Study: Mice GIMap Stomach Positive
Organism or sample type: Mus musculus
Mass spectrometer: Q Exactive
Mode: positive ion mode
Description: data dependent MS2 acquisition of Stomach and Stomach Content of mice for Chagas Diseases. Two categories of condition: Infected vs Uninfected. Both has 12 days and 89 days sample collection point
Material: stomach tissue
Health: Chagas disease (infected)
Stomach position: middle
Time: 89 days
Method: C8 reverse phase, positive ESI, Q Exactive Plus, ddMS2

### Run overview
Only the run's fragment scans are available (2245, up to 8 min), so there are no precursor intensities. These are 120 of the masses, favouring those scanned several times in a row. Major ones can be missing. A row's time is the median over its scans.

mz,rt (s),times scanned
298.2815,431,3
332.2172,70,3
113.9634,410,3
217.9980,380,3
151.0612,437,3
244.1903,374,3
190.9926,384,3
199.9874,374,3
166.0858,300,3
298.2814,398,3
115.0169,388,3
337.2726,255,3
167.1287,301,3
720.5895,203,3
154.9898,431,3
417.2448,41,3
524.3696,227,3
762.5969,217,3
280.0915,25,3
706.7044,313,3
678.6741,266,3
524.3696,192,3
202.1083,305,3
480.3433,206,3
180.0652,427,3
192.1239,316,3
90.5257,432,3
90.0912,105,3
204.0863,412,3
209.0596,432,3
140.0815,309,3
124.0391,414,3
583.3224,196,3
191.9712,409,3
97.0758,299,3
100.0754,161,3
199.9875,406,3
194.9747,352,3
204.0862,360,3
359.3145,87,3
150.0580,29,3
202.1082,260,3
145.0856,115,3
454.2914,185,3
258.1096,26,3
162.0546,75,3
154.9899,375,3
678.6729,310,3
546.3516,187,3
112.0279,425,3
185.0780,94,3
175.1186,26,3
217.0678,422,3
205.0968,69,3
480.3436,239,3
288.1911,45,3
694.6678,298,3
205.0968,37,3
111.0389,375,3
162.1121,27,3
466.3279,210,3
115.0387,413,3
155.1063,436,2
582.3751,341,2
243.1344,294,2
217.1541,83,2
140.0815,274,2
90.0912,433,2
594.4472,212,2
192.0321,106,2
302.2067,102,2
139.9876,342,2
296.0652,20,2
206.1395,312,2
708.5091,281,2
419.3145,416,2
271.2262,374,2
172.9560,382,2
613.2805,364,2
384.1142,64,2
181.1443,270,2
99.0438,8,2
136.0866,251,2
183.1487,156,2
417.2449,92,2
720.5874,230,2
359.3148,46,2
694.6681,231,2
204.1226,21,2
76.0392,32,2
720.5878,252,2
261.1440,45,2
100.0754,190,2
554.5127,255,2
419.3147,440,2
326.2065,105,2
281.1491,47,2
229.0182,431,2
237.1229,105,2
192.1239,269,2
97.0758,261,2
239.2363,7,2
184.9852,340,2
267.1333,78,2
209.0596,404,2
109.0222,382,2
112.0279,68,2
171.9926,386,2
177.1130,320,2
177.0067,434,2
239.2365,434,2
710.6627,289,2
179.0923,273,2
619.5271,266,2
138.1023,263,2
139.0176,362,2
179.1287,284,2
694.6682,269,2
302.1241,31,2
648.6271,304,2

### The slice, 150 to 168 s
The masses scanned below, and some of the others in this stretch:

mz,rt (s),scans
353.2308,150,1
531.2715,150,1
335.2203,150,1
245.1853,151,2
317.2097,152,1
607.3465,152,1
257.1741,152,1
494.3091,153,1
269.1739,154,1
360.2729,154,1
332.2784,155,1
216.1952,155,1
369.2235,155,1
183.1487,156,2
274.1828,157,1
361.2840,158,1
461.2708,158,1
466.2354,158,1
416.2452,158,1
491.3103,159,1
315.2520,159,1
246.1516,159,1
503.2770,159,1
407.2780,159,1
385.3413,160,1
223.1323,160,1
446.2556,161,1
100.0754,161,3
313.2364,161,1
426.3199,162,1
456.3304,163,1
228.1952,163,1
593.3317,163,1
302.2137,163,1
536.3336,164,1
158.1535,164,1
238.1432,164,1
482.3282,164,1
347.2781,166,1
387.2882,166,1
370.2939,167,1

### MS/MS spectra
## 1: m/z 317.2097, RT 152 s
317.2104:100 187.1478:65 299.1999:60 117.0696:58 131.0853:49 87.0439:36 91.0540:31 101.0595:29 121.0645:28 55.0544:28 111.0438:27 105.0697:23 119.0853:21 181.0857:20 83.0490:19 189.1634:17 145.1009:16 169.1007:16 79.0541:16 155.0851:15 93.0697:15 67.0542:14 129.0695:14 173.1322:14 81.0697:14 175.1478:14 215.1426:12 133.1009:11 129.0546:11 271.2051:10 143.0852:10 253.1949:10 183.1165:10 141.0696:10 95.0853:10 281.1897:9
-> Composition C20H29O3+; not identified further.
Peaks: m/z 317.2104 C20H29O3+ precursor; m/z 299.1999 C20H27O2+ loss of H2O; m/z 281.1897 C20H25O+ loss of 2 H2O; m/z 271.2051 C19H27O+ loss of CH2O2; m/z 253.1949 C19H25+ loss of CH2O2 + H2O; m/z 215.1426 C15H19O+; m/z 189.1634 C14H21+; m/z 187.1478 C14H19+; m/z 183.1165 C14H15+; m/z 181.0857 C10H13O3+; m/z 175.1478 C13H19+; m/z 173.1322 C13H17+; m/z 169.1007 C13H13+; m/z 155.0851 C12H11+; m/z 145.1009 C11H13+; m/z 143.0852 C11H11+; m/z 141.0696 C11H9+; m/z 133.1009 C10H13+; m/z 131.0853 C10H11+; m/z 129.0695 C10H9+; m/z 129.0546 C6H9O3+; m/z 121.0645 C8H9O+; m/z 119.0853 C9H11+; m/z 117.0696 C9H9+; m/z 111.0438 C6H7O2+; m/z 105.0697 C8H9+; m/z 101.0595 C5H9O2+; m/z 95.0853 C7H11+; m/z 93.0697 C7H9+; m/z 91.0540 C7H7+; m/z 87.0439 C4H7O2+; m/z 83.0490 C5H7O+; m/z 81.0697 C6H9+; m/z 79.0541 C6H7+; m/z 67.0542 C5H7+; m/z 55.0544 C4H7+

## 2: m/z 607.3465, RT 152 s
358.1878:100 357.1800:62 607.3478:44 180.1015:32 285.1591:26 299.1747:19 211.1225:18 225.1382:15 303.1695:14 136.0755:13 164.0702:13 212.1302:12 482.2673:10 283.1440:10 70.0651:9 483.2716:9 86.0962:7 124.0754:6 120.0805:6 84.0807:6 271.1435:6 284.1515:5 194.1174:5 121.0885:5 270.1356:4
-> Best ion formula, uncertain: C32H48N4NaO6+. Another ion of the same compound would help confirm this.
Peaks: m/z 607.3478 C32H48N4NaO6+ precursor; m/z 358.1878 C21H25N3NaO+; m/z 357.1800 C20H25N2O4+; m/z 303.1695 C17H23N2O3+; m/z 299.1747 C18H23N2O2+; m/z 285.1591 C17H21N2O2+; m/z 283.1440 C17H19N2O2+; m/z 271.1435 C16H19N2O2+; m/z 225.1382 C15H17N2+; m/z 212.1302 C14H16N2+•; m/z 211.1225 C14H15N2+; m/z 194.1174 C11H16NO2+; m/z 180.1015 C10H14NO2+; m/z 164.0702 C9H10NO2+; m/z 136.0755 C8H10NO+; m/z 124.0754 C7H10NO+; m/z 120.0805 C8H10N+; m/z 86.0962 C5H12N+; m/z 84.0807 C5H10N+; m/z 70.0651 C4H8N+

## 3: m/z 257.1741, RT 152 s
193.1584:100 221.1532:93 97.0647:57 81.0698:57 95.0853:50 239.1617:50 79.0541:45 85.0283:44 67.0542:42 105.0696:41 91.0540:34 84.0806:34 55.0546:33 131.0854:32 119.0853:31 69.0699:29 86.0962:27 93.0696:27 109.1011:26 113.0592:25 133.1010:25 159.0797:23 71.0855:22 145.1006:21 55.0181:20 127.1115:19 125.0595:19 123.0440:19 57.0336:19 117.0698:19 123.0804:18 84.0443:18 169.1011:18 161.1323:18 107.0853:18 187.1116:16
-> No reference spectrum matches. No formula scored well. Precursor loses 2 H2O to 221.1532, CH2O2 + H2O to 193.1584. By mass alone: 127.1115 C8H15O+, 125.0595 C7H9O2+, 123.0804 C8H11O+, 113.0592 C6H9O2+, 109.1011 C8H13+, 107.0853 C8H11+, 97.0647 C6H9O+, 95.0853 C7H11+, 93.0696 C7H9+, 86.0962 C5H12N+, 85.0283 C4H5O2+, 84.0806 C5H10N+, 81.0698 C6H9+, 79.0541 C6H7+, 71.0855 C5H11+, 69.0699 C5H9+, 67.0542 C5H7+, 57.0336 C3H5O+, 55.0546 C4H7+, 55.0181 C3H3O+.

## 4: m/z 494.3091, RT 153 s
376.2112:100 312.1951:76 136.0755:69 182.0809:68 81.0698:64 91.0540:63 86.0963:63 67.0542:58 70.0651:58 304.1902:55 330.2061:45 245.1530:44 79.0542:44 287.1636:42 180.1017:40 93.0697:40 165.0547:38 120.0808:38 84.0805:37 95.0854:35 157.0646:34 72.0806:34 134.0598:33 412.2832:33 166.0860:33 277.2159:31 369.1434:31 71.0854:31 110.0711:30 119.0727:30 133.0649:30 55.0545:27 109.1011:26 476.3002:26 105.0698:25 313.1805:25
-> Composition C27H44NO7+; not identified further. Class: Carboxylic acids and derivatives.
Peaks: m/z 476.3002 C27H42NO6+ loss of H2O; m/z 412.2832 C26H38NO3+; m/z 376.2112 C21H30NO5+; m/z 330.2061 C20H28NO3+; m/z 304.1902 C18H26NO3+; m/z 287.1636 C18H23O3+; m/z 277.2159 C18H29O2+; m/z 245.1530 C16H21O2+; m/z 182.0809 C9H12NO3+; m/z 180.1017 C10H14NO2+; m/z 166.0860 C9H12NO2+; m/z 165.0547 C9H9O3+; m/z 157.0646 C11H9O+; m/z 136.0755 C8H10NO+; m/z 134.0598 C8H8NO+; m/z 133.0649 C9H9O+; m/z 120.0808 C8H10N+; m/z 119.0727 C8H9N+•; m/z 109.1011 C8H13+; m/z 105.0698 C8H9+; m/z 95.0854 C7H11+; m/z 93.0697 C7H9+; m/z 91.0540 C7H7+; m/z 86.0963 C5H12N+; m/z 84.0805 C5H10N+; m/z 81.0698 C6H9+; m/z 79.0542 C6H7+; m/z 72.0806 C4H10N+; m/z 71.0854 C5H11+; m/z 70.0651 C4H8N+; m/z 67.0542 C5H7+; m/z 55.0545 C4H7+

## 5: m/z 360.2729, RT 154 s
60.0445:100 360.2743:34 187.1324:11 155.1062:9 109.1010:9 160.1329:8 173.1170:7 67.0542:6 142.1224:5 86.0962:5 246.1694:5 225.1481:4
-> Likely formula C19H37NO5 ([M+H]+, ion C19H38NO5+).
Peaks: m/z 360.2743 C19H38NO5+ precursor; m/z 246.1694 C12H24NO4+; m/z 187.1324 C10H19O3+; m/z 173.1170 C9H17O3+; m/z 160.1329 C8H18NO2+; m/z 155.1062 C9H15O2+; m/z 142.1224 C8H16NO+; m/z 109.1010 C8H13+; m/z 86.0962 C5H12N+; m/z 67.0542 C5H7+; m/z 60.0445 C2H6NO+

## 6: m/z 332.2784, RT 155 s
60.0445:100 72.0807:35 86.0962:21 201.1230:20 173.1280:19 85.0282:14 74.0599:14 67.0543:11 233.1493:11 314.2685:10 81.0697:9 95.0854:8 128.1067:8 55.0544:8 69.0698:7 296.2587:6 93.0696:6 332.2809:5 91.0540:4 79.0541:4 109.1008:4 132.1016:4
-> Likely formula C18H37NO4 ([M+H]+, ion C18H38NO4+).
Peaks: m/z 332.2809 C18H38NO4+ precursor; m/z 314.2685 C18H36NO3+ loss of H2O; m/z 296.2587 C18H34NO2+ loss of 2 H2O; m/z 132.1016 C6H14NO2+; m/z 128.1067 C7H14NO+; m/z 109.1008 C8H13+; m/z 95.0854 C7H11+; m/z 93.0696 C7H9+; m/z 91.0540 C7H7+; m/z 86.0962 C5H12N+; m/z 85.0282 C4H5O2+; m/z 81.0697 C6H9+; m/z 79.0541 C6H7+; m/z 74.0599 C3H8NO+; m/z 72.0807 C4H10N+; m/z 69.0698 C5H9+; m/z 67.0543 C5H7+; m/z 60.0445 C2H6NO+; m/z 55.0544 C4H7+

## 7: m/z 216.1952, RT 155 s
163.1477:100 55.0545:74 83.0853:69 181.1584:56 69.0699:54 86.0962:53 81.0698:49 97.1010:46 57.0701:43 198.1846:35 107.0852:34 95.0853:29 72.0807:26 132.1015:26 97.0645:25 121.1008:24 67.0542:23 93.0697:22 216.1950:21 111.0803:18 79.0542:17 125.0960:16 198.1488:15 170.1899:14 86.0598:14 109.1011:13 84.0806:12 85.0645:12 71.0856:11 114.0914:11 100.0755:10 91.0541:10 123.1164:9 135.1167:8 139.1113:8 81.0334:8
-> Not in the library, but it fragments like 12-Hydroxy lauric acid (O=C(O)CCCCCCCCCCCO) offset by -0.9840 = +HN -O. Formula C12H25NO2, [M+H]+. Probably O replaced by NH (such as acid to amide); the site is not known. The formula is firmer than the structure.
Peaks: m/z 216.1950 C12H26NO2+ precursor; m/z 198.1846 C12H24NO+ loss of H2O; m/z 181.1584 C12H21O+ loss of H2O + NH3; m/z 163.1477 C12H19+ loss of 2 H2O + NH3; m/z 139.1113 C9H15O+; m/z 135.1167 C10H15+; m/z 123.1164 C9H15+; m/z 121.1008 C9H13+; m/z 114.0914 C6H12NO+; m/z 111.0803 C7H11O+; m/z 109.1011 C8H13+; m/z 107.0852 C8H11+; m/z 100.0755 C5H10NO+; m/z 97.1010 C7H13+; m/z 97.0645 C6H9O+; m/z 95.0853 C7H11+; m/z 93.0697 C7H9+; m/z 85.0645 C5H9O+; m/z 84.0806 C5H10N+; m/z 83.0853 C6H11+; m/z 81.0698 C6H9+; m/z 79.0542 C6H7+; m/z 72.0807 C4H10N+; m/z 71.0856 C5H11+; m/z 69.0699 C5H9+; m/z 67.0542 C5H7+; m/z 57.0701 C4H9+; m/z 55.0545 C4H7+

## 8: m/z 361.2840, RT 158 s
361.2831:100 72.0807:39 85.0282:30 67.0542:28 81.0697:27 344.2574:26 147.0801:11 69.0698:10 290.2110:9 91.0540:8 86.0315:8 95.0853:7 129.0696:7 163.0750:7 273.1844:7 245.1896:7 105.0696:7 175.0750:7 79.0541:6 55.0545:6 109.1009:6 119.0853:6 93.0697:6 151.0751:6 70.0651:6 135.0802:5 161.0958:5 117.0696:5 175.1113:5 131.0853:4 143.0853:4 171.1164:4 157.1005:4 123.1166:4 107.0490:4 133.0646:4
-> Best ion formula, uncertain: C22H37N2O2+.
Peaks: m/z 361.2831 C22H37N2O2+ precursor; m/z 344.2574 C22H34NO2+ loss of NH3; m/z 290.2110 C18H28NO2+ loss of C4H9N; m/z 273.1844 C18H25O2+ loss of C4H12N2; m/z 245.1896 C17H25O+; m/z 175.1113 C12H15O+; m/z 175.0750 C11H11O2+; m/z 171.1164 C13H15+; m/z 163.0750 C10H11O2+; m/z 161.0958 C11H13O+; m/z 157.1005 C12H13+; m/z 151.0751 C9H11O2+; m/z 147.0801 C10H11O+; m/z 143.0853 C11H11+; m/z 135.0802 C9H11O+; m/z 133.0646 C9H9O+; m/z 131.0853 C10H11+; m/z 129.0696 C10H9+; m/z 123.1166 C9H15+; m/z 119.0853 C9H11+; m/z 117.0696 C9H9+; m/z 109.1009 C8H13+; m/z 107.0490 C7H7O+; m/z 105.0696 C8H9+; m/z 95.0853 C7H11+; m/z 93.0697 C7H9+; m/z 91.0540 C7H7+; m/z 85.0282 C4H5O2+; m/z 81.0697 C6H9+; m/z 79.0541 C6H7+; m/z 72.0807 C4H10N+; m/z 70.0651 C4H8N+; m/z 69.0698 C5H9+; m/z 67.0542 C5H7+; m/z 55.0545 C4H7+

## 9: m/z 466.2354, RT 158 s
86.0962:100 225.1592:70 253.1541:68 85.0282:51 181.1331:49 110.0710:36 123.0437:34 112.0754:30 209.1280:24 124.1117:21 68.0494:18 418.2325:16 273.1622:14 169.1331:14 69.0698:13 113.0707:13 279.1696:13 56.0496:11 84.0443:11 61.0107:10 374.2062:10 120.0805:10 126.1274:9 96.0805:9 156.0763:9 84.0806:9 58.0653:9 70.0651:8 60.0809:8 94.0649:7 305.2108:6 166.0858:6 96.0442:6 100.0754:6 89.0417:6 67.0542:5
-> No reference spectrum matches. Candidate ion formulas, none certain: C23H36N3O5S+ 0.54. The first would be C23H35N3O5S as [M+H]+. Under C23H36N3O5S+: assigned ions: 418.2325 C22H32N3O5+, 374.2062 C20H28N3O4+, 305.2108 C19H29O3+, 279.1696 C15H23N2O3+, 253.1541 C13H21N2O3+, 225.1592 C12H21N2O2+, 209.1280 C11H17N2O2+, 181.1331 C10H17N2O+, 169.1331 C9H17N2O+, 166.0858 C9H12NO2+, 156.0763 C6H10N3O2+, 126.1274 C8H16N+, 124.1117 C8H14N+, 123.0437 C7H7O2+, 120.0805 C8H10N+, 113.0707 C5H9N2O+, 112.0754 C6H10NO+, 110.0710 C5H8N3+, 100.0754 C5H10NO+, 96.0805 C6H10N+, 96.0442 C5H6NO+, 94.0649 C6H8N+, 89.0417 C4H9S+, 86.0962 C5H12N+, 85.0282 C4H5O2+, 84.0806 C5H10N+, 84.0443 C4H6NO+, 70.0651 C4H8N+, 69.0698 C5H9+, 68.0494 C4H6N+, 67.0542 C5H7+, 61.0107 C2H5S+, 60.0809 C3H10N+, 58.0653 C3H8N+, 56.0496 C3H6N+. Precursor loses CH4S to 418.2325.

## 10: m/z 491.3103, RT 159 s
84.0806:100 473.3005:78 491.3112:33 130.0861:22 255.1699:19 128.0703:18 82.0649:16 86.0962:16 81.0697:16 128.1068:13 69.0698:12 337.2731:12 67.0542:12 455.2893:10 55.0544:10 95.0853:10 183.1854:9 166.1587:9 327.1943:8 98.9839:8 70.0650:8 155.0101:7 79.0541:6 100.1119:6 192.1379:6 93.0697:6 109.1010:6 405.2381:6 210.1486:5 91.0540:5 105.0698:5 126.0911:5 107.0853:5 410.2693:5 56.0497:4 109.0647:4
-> Composition C27H43N2O6+; not identified further.
Peaks: m/z 491.3112 C27H43N2O6+ precursor; m/z 473.3005 C27H41N2O5+ loss of H2O; m/z 455.2893 C27H39N2O4+ loss of 2 H2O; m/z 410.2693 C26H36NO3+; m/z 405.2381 C22H33N2O5+ loss of C5H10O; m/z 337.2731 C21H37O3+; m/z 327.1943 C21H27O3+; m/z 255.1699 C13H23N2O3+; m/z 210.1486 C12H20NO2+; m/z 192.1379 C12H18NO+; m/z 183.1854 C11H23N2+; m/z 166.1587 C11H20N+; m/z 130.0861 C6H12NO2+; m/z 128.1068 C7H14NO+; m/z 128.0703 C6H10NO2+; m/z 126.0911 C7H12NO+; m/z 109.1010 C8H13+; m/z 109.0647 C7H9O+; m/z 107.0853 C8H11+; m/z 105.0698 C8H9+; m/z 100.1119 C6H14N+; m/z 95.0853 C7H11+; m/z 93.0697 C7H9+; m/z 91.0540 C7H7+; m/z 86.0962 C5H12N+; m/z 84.0806 C5H10N+; m/z 82.0649 C5H8N+; m/z 81.0697 C6H9+; m/z 79.0541 C6H7+; m/z 70.0650 C4H8N+; m/z 69.0698 C5H9+; m/z 67.0542 C5H7+; m/z 56.0497 C3H6N+; m/z 55.0544 C4H7+

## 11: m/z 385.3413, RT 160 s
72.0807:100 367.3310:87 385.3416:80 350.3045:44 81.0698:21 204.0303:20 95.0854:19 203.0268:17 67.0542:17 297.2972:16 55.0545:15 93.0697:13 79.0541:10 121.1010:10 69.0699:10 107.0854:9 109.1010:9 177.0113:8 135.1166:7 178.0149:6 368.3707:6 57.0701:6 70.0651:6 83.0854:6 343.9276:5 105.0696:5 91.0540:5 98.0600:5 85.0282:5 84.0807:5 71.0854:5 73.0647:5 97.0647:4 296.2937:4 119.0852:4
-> Likely formula C22H44N2O3 ([M+H]+, ion C22H45N2O3+). Class: Fatty Acyls.
Peaks: m/z 385.3416 C22H45N2O3+ precursor; m/z 367.3310 C22H43N2O2+ loss of H2O; m/z 350.3045 C22H40NO2+ loss of H2O + NH3; m/z 296.2937 C19H38NO+ loss of C3H7NO2; m/z 135.1166 C10H15+; m/z 121.1010 C9H13+; m/z 119.0852 C9H11+; m/z 109.1010 C8H13+; m/z 107.0854 C8H11+; m/z 105.0696 C8H9+; m/z 98.0600 C5H8NO+; m/z 97.0647 C6H9O+; m/z 95.0854 C7H11+; m/z 93.0697 C7H9+; m/z 91.0540 C7H7+; m/z 85.0282 C4H5O2+; m/z 84.0807 C5H10N+; m/z 83.0854 C6H11+; m/z 81.0698 C6H9+; m/z 79.0541 C6H7+; m/z 73.0647 C4H9O+; m/z 72.0807 C4H10N+; m/z 71.0854 C5H11+; m/z 70.0651 C4H8N+; m/z 69.0699 C5H9+; m/z 67.0542 C5H7+; m/z 57.0701 C4H9+; m/z 55.0545 C4H7+

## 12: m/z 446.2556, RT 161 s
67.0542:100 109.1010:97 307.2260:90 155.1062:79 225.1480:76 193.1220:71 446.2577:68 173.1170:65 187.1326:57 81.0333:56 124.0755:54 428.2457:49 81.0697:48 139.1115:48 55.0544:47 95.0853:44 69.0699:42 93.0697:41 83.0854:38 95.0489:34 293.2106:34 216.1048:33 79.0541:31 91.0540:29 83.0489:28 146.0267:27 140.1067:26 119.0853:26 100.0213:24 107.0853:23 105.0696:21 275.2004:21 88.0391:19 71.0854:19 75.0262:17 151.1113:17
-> Best ion formula, uncertain: C22H40NO6S+.
Peaks: m/z 446.2577 C22H40NO6S+ precursor; m/z 428.2457 C22H38NO5S+ loss of H2O; m/z 307.2260 C19H31O3+; m/z 293.2106 C18H29O3+; m/z 275.2004 C18H27O2+; m/z 225.1480 C13H21O3+; m/z 216.1048 C10H18NO2S+; m/z 193.1220 C12H17O2+; m/z 187.1326 C10H19O3+; m/z 173.1170 C9H17O3+; m/z 155.1062 C9H15O2+; m/z 151.1113 C10H15O+; m/z 146.0267 C5H8NO2S+; m/z 140.1067 C8H14NO+; m/z 139.1115 C9H15O+; m/z 124.0755 C7H10NO+; m/z 119.0853 C9H11+; m/z 109.1010 C8H13+; m/z 107.0853 C8H11+; m/z 105.0696 C8H9+; m/z 100.0213 C4H6NS+; m/z 95.0853 C7H11+; m/z 95.0489 C6H7O+; m/z 93.0697 C7H9+; m/z 91.0540 C7H7+; m/z 88.0391 C3H6NO2+; m/z 83.0854 C6H11+; m/z 83.0489 C5H7O+; m/z 81.0697 C6H9+; m/z 81.0333 C5H5O+; m/z 79.0541 C6H7+; m/z 75.0262 C3H7S+; m/z 71.0854 C5H11+; m/z 69.0699 C5H9+; m/z 67.0542 C5H7+; m/z 55.0544 C4H7+

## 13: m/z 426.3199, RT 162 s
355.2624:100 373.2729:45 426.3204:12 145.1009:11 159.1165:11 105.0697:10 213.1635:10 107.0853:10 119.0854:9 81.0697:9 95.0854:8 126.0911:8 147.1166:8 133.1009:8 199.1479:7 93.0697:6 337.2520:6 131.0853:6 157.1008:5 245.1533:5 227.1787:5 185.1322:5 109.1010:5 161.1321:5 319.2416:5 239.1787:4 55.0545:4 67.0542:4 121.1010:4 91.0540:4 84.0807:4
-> Composition C24H44NO5+; not identified further.
Peaks: m/z 426.3204 C24H44NO5+ precursor; m/z 373.2729 C24H37O3+ loss of 2 H2O + NH3; m/z 355.2624 C24H35O2+; m/z 337.2520 C24H33O+; m/z 227.1787 C17H23+; m/z 213.1635 C16H21+; m/z 199.1479 C15H19+; m/z 185.1322 C14H17+; m/z 161.1321 C12H17+; m/z 159.1165 C12H15+; m/z 157.1008 C12H13+; m/z 147.1166 C11H15+; m/z 145.1009 C11H13+; m/z 133.1009 C10H13+; m/z 131.0853 C10H11+; m/z 121.1010 C9H13+; m/z 119.0854 C9H11+; m/z 109.1010 C8H13+; m/z 107.0853 C8H11+; m/z 105.0697 C8H9+; m/z 95.0854 C7H11+; m/z 93.0697 C7H9+; m/z 91.0540 C7H7+; m/z 81.0697 C6H9+; m/z 67.0542 C5H7+; m/z 55.0545 C4H7+

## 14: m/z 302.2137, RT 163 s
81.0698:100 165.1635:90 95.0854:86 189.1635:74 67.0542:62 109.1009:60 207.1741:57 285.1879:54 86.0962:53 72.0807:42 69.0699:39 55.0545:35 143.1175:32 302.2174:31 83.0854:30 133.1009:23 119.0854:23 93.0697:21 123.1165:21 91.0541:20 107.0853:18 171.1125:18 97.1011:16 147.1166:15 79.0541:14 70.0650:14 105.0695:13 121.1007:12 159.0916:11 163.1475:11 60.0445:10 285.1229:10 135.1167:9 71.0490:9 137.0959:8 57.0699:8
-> Best ion formula, uncertain: C16H32NO2S+.
Peaks: m/z 302.2174 C16H32NO2S+ precursor; m/z 285.1879 C16H29O2S+ loss of NH3; m/z 207.1741 C14H23O+; m/z 189.1635 C14H21+; m/z 165.1635 C12H21+; m/z 163.1475 C12H19+; m/z 147.1166 C11H15+; m/z 137.0959 C9H13O+; m/z 135.1167 C10H15+; m/z 133.1009 C10H13+; m/z 123.1165 C9H15+; m/z 121.1007 C9H13+; m/z 119.0854 C9H11+; m/z 109.1009 C8H13+; m/z 107.0853 C8H11+; m/z 105.0695 C8H9+; m/z 97.1011 C7H13+; m/z 95.0854 C7H11+; m/z 93.0697 C7H9+; m/z 91.0541 C7H7+; m/z 86.0962 C5H12N+; m/z 83.0854 C6H11+; m/z 81.0698 C6H9+; m/z 79.0541 C6H7+; m/z 72.0807 C4H10N+; m/z 71.0490 C4H7O+; m/z 70.0650 C4H8N+; m/z 69.0699 C5H9+; m/z 67.0542 C5H7+; m/z 60.0445 C2H6NO+; m/z 57.0699 C4H9+; m/z 55.0545 C4H7+

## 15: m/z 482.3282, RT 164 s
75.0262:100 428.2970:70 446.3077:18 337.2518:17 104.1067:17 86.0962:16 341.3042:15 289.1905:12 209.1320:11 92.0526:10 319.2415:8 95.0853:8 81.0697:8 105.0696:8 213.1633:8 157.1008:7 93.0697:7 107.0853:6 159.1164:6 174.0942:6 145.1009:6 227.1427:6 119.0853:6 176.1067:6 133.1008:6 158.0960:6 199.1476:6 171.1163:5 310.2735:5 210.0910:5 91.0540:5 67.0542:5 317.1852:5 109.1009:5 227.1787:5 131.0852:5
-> Likely formula C27H47NO4S ([M+H]+, ion C27H48NO4S+).
Possible structures for C27H47NO4S [M+H]+ (probability): CSCCNC(=O)CCC(C)C1CCC2C3C(O)CC4CC(O)CCC4(C)C3CC(O)C12C, p=45%; CSCCNC(=O)CCC(C)C1CCC2C3C(O)C(O)C4CC(O)CCC4(C)C3CCC12C, p=14%; CSCCNC(=O)CCC(C)C1C(O)CC2C3C(O)CC4CC(O)CCC4(C)C3CCC21C (in silico), p=3%; other, p=38%
Peaks: m/z 446.3077 C27H44NO2S+ loss of 2 H2O; m/z 428.2970 C27H42NOS+ loss of 3 H2O; m/z 341.3042 C21H41O3+; m/z 337.2518 C24H33O+; m/z 319.2415 C24H31+; m/z 310.2735 C19H36NO2+; m/z 227.1787 C17H23+; m/z 227.1427 C16H19O+; m/z 213.1633 C16H21+; m/z 210.0910 C14H12NO+; m/z 209.1320 C16H17+; m/z 199.1476 C15H19+; m/z 176.1067 C11H14NO+; m/z 174.0942 C8H16NOS+; m/z 171.1163 C13H15+; m/z 159.1164 C12H15+; m/z 158.0960 C11H12N+; m/z 157.1008 C12H13+; m/z 145.1009 C11H13+; m/z 133.1008 C10H13+; m/z 131.0852 C10H11+; m/z 119.0853 C9H11+; m/z 109.1009 C8H13+; m/z 107.0853 C8H11+; m/z 105.0696 C8H9+; m/z 104.1067 C5H14NO+; m/z 95.0853 C7H11+; m/z 93.0697 C7H9+; m/z 92.0526 C3H10NS+; m/z 91.0540 C7H7+; m/z 86.0962 C5H12N+; m/z 81.0697 C6H9+; m/z 75.0262 C3H7S+; m/z 67.0542 C5H7+

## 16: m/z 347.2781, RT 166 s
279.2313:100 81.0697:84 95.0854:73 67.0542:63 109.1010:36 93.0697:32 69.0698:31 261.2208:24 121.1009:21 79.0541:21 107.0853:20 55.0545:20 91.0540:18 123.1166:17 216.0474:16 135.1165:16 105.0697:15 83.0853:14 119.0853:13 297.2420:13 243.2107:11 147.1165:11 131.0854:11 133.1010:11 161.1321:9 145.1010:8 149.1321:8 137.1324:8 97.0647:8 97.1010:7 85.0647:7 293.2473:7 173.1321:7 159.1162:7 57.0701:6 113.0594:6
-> Likely formula C19H38O5 ([M+H]+, ion C19H39O5+). Class: Fatty Acyls.
Peaks: m/z 297.2420 C18H33O3+; m/z 293.2473 C19H33O2+ loss of 3 H2O; m/z 279.2313 C18H31O2+; m/z 261.2208 C18H29O+; m/z 243.2107 C18H27+; m/z 173.1321 C13H17+; m/z 161.1321 C12H17+; m/z 159.1162 C12H15+; m/z 149.1321 C11H17+; m/z 147.1165 C11H15+; m/z 145.1010 C11H13+; m/z 137.1324 C10H17+; m/z 135.1165 C10H15+; m/z 133.1010 C10H13+; m/z 131.0854 C10H11+; m/z 123.1166 C9H15+; m/z 121.1009 C9H13+; m/z 119.0853 C9H11+; m/z 113.0594 C6H9O2+; m/z 109.1010 C8H13+; m/z 107.0853 C8H11+; m/z 105.0697 C8H9+; m/z 97.1010 C7H13+; m/z 97.0647 C6H9O+; m/z 95.0854 C7H11+; m/z 93.0697 C7H9+; m/z 91.0540 C7H7+; m/z 85.0647 C5H9O+; m/z 83.0853 C6H11+; m/z 81.0697 C6H9+; m/z 79.0541 C6H7+; m/z 69.0698 C5H9+; m/z 67.0542 C5H7+; m/z 57.0701 C4H9+; m/z 55.0545 C4H7+

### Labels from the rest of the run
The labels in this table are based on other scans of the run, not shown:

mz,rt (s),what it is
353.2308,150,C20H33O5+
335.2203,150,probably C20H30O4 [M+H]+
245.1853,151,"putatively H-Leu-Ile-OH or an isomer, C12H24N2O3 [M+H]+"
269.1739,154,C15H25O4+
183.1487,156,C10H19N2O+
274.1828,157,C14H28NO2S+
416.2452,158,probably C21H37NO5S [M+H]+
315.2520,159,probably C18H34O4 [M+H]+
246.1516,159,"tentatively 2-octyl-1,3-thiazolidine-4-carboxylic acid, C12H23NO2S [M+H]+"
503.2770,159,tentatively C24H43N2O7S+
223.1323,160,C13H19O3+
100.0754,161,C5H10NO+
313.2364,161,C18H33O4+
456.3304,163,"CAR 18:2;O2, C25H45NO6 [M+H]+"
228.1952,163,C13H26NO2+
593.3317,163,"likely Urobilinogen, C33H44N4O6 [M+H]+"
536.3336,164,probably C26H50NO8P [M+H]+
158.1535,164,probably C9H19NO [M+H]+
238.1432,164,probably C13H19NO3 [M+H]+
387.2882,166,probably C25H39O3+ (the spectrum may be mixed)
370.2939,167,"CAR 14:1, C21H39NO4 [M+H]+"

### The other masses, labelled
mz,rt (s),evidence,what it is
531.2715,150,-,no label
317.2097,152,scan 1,C20H29O3+
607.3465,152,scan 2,tentatively C32H48N4NaO6+
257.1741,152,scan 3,no label
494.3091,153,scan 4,C27H44NO7+
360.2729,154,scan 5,probably C19H37NO5 [M+H]+
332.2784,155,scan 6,probably C18H37NO4 [M+H]+
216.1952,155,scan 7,probably C12H25NO2 [M+H]+
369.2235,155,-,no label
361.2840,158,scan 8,tentatively C22H37N2O2+
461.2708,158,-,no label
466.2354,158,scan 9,no label
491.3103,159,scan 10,C27H43N2O6+
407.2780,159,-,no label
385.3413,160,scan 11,probably C22H44N2O3 [M+H]+
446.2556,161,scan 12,tentatively C22H40NO6S+
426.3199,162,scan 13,C24H44NO5+
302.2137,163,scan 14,tentatively C16H32NO2S+
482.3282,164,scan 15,probably C27H47NO4S [M+H]+
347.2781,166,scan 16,probably C19H38O5 [M+H]+